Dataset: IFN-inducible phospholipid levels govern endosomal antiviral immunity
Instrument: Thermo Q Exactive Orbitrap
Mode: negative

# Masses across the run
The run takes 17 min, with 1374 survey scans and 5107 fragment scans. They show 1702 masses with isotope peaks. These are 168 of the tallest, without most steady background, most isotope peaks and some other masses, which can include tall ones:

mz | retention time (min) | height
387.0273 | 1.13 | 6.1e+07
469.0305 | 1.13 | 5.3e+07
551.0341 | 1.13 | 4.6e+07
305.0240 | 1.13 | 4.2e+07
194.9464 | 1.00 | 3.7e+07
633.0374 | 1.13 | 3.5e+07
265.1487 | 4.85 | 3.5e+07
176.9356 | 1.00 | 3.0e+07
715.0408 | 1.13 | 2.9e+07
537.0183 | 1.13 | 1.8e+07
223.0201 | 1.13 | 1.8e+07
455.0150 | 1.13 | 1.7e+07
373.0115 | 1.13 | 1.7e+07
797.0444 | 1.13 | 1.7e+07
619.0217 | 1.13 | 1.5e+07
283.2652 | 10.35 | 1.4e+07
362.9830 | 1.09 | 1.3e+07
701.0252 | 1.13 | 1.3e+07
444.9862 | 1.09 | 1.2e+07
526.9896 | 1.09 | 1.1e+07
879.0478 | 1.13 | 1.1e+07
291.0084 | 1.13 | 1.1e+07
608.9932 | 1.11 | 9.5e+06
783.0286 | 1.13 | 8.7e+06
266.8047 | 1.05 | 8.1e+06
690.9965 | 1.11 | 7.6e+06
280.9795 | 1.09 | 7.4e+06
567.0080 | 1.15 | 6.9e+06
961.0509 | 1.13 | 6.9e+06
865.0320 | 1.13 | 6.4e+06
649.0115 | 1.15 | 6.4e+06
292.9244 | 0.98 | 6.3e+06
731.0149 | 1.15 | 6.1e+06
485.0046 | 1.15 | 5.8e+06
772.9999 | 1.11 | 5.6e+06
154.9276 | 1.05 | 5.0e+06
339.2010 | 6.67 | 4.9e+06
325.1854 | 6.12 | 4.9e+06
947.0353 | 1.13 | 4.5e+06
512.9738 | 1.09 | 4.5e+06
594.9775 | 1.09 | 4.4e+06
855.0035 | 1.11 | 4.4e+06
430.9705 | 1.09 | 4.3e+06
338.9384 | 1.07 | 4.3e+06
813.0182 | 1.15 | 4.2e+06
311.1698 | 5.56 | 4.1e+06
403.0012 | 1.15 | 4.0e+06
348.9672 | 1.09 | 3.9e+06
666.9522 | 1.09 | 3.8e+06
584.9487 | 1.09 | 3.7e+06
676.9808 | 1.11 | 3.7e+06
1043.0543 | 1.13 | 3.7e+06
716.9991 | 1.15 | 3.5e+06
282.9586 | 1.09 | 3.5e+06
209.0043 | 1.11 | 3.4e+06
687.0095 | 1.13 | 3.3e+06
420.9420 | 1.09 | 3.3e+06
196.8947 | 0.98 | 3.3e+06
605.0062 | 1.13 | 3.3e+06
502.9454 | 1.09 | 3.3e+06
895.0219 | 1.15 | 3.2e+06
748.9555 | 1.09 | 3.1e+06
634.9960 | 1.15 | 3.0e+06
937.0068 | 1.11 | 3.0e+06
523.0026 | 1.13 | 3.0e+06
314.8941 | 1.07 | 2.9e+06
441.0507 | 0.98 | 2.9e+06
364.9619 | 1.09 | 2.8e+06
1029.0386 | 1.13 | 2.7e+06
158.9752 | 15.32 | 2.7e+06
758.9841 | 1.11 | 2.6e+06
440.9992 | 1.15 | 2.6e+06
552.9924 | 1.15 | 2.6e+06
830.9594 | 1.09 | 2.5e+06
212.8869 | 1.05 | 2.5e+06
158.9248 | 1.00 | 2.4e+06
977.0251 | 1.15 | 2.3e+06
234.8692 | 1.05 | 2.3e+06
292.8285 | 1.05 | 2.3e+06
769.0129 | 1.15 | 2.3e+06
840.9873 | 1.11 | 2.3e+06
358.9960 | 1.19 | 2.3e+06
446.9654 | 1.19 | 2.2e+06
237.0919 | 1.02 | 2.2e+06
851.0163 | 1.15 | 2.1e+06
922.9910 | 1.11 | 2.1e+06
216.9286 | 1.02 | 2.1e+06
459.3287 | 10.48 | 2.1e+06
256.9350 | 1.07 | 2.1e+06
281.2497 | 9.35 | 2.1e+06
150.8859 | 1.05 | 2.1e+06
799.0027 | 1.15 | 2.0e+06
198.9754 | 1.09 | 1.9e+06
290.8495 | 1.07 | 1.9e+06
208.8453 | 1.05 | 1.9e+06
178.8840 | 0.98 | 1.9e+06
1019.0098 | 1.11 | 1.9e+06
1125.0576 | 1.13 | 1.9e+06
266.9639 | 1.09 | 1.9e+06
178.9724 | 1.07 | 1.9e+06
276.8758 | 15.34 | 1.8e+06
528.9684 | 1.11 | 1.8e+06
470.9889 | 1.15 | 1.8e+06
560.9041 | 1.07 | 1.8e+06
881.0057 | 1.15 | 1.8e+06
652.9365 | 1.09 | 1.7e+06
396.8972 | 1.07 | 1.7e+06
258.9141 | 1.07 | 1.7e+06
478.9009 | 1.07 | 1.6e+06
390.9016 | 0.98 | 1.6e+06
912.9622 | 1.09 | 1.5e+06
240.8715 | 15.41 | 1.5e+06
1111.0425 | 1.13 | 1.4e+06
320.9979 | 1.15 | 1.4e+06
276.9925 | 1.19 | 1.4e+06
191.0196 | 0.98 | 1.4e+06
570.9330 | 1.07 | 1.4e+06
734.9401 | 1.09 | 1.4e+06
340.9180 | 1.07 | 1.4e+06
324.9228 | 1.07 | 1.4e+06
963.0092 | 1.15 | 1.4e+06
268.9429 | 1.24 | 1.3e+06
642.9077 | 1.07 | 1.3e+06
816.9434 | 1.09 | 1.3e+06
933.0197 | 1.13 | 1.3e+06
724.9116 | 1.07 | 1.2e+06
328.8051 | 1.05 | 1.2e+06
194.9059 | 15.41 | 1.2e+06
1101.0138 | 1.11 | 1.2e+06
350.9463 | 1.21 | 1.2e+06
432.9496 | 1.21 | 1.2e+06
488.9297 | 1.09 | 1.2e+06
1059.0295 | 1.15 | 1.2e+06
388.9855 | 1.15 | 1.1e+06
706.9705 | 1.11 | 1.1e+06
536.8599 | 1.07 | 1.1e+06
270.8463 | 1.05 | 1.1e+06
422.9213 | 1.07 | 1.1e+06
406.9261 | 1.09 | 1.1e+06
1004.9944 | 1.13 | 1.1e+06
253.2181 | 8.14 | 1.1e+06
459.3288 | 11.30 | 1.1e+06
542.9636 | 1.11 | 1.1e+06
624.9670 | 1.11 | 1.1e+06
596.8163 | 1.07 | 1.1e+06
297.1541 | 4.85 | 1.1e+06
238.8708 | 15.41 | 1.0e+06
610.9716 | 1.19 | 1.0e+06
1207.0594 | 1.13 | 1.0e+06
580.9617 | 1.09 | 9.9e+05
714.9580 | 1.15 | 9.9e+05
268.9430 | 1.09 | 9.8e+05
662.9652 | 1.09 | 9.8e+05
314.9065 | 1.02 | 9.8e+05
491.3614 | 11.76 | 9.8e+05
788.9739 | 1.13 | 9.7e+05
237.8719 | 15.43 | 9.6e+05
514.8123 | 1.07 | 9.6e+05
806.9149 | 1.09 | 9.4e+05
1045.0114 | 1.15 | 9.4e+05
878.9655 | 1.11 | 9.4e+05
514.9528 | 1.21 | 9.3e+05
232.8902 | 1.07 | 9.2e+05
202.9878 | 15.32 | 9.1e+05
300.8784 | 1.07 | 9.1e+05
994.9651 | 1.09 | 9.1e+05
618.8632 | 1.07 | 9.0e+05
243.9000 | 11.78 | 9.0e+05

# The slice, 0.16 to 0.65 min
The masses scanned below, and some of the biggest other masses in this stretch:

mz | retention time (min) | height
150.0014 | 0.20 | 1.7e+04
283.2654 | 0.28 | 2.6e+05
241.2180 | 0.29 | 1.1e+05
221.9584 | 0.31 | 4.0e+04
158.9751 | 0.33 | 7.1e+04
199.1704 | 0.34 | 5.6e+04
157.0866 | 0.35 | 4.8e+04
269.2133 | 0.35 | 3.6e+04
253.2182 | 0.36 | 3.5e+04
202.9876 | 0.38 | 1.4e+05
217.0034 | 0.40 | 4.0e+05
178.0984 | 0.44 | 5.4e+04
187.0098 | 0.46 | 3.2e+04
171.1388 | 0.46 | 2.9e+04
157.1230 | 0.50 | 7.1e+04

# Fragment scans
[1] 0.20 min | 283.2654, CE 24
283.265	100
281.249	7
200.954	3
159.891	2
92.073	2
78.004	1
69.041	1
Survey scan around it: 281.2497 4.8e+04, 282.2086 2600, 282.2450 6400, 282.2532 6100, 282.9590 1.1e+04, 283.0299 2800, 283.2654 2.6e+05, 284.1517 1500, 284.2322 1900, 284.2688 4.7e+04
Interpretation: Ion formula C18H35O2-; adduct and structure open. A better scan would help confirm this.

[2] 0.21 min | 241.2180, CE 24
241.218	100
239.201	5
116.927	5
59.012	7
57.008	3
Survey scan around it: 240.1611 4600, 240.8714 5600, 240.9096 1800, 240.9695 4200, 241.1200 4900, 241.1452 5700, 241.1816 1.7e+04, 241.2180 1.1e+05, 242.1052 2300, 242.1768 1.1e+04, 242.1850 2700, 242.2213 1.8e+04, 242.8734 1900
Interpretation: Ion formula probably C15H29O2-.

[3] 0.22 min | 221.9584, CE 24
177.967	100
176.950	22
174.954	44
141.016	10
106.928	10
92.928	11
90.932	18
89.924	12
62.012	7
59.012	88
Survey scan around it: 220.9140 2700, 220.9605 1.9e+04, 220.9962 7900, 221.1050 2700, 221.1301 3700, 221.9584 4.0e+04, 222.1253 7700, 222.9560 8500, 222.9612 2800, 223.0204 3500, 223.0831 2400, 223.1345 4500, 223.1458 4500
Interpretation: Reads as inorganic or metal-containing ion.

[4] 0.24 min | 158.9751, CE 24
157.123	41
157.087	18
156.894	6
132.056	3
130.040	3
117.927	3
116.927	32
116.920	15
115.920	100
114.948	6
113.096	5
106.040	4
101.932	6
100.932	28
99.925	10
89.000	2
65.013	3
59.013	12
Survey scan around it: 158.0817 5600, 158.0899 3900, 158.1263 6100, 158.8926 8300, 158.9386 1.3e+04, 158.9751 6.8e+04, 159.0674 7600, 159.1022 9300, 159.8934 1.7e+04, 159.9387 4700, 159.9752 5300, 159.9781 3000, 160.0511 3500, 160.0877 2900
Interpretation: Reads as inorganic or metal-containing ion.

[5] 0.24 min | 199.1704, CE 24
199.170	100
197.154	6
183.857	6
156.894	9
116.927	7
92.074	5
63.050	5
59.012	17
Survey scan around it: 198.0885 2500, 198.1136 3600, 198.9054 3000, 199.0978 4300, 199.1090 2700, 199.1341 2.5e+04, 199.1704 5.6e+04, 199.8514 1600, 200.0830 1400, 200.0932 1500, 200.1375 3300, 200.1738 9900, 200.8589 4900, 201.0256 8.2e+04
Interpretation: Ion formula probably C12H23O2-.

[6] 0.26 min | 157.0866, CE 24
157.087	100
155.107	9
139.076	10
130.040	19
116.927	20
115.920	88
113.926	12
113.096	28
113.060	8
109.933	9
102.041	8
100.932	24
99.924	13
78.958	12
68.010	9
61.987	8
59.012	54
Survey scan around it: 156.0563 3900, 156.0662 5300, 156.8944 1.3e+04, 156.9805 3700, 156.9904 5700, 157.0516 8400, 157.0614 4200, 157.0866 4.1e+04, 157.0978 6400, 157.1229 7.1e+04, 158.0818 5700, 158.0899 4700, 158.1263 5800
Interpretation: Precursor loses CO2 to 113.096. Formula: undetermined. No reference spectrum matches. The spectrum may be mixed.

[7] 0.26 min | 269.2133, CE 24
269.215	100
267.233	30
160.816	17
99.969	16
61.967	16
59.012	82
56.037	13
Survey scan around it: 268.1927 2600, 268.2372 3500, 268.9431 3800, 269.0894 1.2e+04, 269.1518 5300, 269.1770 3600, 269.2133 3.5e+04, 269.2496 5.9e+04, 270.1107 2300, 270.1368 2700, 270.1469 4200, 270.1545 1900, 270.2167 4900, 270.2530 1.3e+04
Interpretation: Ion formula probably C16H29O3-. A better scan would help confirm this. The spectrum may be mixed.

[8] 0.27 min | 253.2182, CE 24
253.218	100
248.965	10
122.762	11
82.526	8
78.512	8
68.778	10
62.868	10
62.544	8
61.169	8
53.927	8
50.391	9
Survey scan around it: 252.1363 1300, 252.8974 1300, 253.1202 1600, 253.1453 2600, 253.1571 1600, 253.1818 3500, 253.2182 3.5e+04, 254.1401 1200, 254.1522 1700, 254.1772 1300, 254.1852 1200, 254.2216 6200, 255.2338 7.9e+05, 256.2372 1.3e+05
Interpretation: Ion formula probably C16H29O2-. A better scan would help confirm this.

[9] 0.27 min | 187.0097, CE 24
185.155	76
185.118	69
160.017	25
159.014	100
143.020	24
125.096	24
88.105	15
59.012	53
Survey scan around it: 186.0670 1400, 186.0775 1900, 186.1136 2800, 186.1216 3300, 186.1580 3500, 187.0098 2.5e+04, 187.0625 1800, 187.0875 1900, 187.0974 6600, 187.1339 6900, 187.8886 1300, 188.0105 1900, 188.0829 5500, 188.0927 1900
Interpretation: Precursor loses CO to 159.014, CO2 to 143.020. Formula: undetermined. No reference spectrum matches.

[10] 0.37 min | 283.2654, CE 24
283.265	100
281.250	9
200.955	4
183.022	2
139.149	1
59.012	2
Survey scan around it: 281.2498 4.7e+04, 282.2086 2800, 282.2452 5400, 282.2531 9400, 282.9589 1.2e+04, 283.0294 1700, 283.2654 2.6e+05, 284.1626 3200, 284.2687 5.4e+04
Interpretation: C18H35O2-; most likely C18H36O2 as [M-H]-. No structure assigned.

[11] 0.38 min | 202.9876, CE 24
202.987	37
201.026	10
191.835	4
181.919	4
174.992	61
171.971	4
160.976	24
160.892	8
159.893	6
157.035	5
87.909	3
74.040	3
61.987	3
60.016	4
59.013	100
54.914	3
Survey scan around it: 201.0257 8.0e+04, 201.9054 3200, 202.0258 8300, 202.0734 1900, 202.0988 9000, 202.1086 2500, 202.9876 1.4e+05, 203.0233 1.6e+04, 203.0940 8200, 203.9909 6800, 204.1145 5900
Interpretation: Precursor loses CO to 174.992, C2H2O to 160.976. Candidate ion formulas, none certain: C3H9O6P2- 0.31. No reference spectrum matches.

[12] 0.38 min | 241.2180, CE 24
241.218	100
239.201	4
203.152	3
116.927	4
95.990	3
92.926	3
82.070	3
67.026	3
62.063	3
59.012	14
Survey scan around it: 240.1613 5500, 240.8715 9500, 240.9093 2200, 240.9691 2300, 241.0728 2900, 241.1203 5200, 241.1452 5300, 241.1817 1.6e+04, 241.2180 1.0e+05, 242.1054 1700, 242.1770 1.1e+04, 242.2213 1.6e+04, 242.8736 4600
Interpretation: Ion formula probably C15H29O2-. A better scan would help confirm this.

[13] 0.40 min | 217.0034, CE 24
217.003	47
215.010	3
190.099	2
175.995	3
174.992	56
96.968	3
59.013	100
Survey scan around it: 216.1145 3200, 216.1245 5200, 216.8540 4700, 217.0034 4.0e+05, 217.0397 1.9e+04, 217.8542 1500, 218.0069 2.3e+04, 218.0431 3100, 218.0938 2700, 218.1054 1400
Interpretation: Precursor loses C2H2O to 174.992. Candidate ion formulas, none certain: C4H11O6P2- 0.77. Top candidate: [M-H]- of C4H12O6P2. Assuming C4H11O6P2-: assigned product ions: 174.992 C2H9O5P2-, 59.013 C2H3O2-. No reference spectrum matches.

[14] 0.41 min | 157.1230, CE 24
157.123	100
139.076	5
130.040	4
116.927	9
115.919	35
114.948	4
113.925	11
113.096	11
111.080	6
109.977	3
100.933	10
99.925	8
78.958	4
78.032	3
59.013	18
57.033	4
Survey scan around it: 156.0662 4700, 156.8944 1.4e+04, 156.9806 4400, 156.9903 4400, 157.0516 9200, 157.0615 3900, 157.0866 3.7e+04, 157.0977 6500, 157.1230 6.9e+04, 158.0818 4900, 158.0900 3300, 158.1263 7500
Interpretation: Formula: undetermined. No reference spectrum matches. The spectrum may be mixed.

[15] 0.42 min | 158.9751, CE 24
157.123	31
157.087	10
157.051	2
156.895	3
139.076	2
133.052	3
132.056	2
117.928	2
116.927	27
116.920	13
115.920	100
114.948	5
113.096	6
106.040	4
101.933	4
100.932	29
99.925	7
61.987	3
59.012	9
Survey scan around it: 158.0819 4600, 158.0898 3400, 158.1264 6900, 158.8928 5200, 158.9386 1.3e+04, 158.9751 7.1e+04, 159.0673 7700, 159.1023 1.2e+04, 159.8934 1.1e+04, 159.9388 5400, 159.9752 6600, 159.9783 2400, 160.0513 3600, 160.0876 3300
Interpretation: Reads as inorganic or metal-containing ion.

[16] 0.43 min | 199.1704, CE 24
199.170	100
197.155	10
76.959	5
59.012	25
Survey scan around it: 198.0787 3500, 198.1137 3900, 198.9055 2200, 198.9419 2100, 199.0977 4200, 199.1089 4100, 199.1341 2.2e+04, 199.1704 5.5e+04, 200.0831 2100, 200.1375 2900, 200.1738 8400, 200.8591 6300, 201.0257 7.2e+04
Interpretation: Ion formula C12H23O2-; adduct and structure open.

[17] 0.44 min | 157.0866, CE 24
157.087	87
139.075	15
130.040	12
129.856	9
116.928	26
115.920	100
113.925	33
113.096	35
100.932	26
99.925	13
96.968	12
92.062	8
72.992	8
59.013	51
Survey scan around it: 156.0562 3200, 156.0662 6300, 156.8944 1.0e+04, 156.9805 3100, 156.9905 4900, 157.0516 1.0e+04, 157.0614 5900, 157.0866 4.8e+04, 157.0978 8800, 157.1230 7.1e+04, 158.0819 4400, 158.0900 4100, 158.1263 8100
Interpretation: Precursor loses CO2 to 113.096. Formula: undetermined. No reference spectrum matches. The spectrum may be mixed.

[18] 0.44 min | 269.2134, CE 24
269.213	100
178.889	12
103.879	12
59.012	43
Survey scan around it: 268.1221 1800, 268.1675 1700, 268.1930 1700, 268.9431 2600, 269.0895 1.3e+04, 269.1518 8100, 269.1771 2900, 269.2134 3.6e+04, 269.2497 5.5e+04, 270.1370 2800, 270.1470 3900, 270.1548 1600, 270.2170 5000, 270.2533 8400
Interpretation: Ion formula probably C16H29O3-. A better scan would help confirm this. The spectrum may be mixed.

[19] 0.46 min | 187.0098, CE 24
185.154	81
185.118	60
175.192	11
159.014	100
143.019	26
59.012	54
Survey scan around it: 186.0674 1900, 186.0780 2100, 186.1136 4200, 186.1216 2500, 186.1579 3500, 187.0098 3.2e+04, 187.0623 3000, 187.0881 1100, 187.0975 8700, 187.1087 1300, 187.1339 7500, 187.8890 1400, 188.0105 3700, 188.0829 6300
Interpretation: Precursor loses CO to 159.014. Formula: undetermined. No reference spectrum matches.

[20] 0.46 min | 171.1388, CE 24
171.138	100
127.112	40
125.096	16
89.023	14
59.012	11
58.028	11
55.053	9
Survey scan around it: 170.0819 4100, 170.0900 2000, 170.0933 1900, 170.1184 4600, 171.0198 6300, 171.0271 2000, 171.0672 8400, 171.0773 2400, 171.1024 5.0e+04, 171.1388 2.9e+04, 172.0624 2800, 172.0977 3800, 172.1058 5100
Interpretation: Ion formula probably C10H19O2-. A better scan would help confirm this. The spectrum may be mixed.
Fragment ions:
125.096 C8H13O-
127.112 C8H15O-
171.138 precursor

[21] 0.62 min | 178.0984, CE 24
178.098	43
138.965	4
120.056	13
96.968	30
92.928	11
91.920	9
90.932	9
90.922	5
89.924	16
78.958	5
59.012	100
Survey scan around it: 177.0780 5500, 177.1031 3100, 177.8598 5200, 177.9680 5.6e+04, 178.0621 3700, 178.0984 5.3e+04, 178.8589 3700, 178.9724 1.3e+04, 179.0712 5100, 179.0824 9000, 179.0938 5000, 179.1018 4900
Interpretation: Candidate ion formulas, none certain: C9H12N3O- 0.36. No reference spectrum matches. The spectrum may be mixed.

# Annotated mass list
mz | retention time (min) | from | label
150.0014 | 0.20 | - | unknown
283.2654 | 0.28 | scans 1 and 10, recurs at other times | probably C18H36O2 [M-H]- (perhaps background, or a peak's tail)
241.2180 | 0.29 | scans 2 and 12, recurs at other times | tentatively C15H29O2- (perhaps background, or a peak's tail)
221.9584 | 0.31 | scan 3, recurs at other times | probably an inorganic or metal-containing ion (perhaps background, or a peak's tail)
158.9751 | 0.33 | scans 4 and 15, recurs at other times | probably an inorganic or metal-containing ion (perhaps background, or a peak's tail)
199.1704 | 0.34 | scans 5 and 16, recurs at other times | tentatively C12H23O2- (perhaps background, or a peak's tail)
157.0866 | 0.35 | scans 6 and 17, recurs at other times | unknown (perhaps background, or a peak's tail)
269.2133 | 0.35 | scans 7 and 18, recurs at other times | tentatively C16H29O3- (the spectrum may be mixed) (perhaps background, or a peak's tail)
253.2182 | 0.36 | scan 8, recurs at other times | tentatively C16H29O2- (perhaps background, or a peak's tail)
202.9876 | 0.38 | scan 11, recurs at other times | unknown (perhaps background, or a peak's tail)
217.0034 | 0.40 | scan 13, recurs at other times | unknown (perhaps background, or a peak's tail)
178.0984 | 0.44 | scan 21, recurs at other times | unknown (perhaps background, or a peak's tail)
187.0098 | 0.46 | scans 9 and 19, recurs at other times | unknown (perhaps background, or a peak's tail)
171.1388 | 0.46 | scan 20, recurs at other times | tentatively C10H19O2- (the spectrum may be mixed) (perhaps background, or a peak's tail)
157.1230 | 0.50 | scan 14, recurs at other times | unknown (perhaps background, or a peak's tail)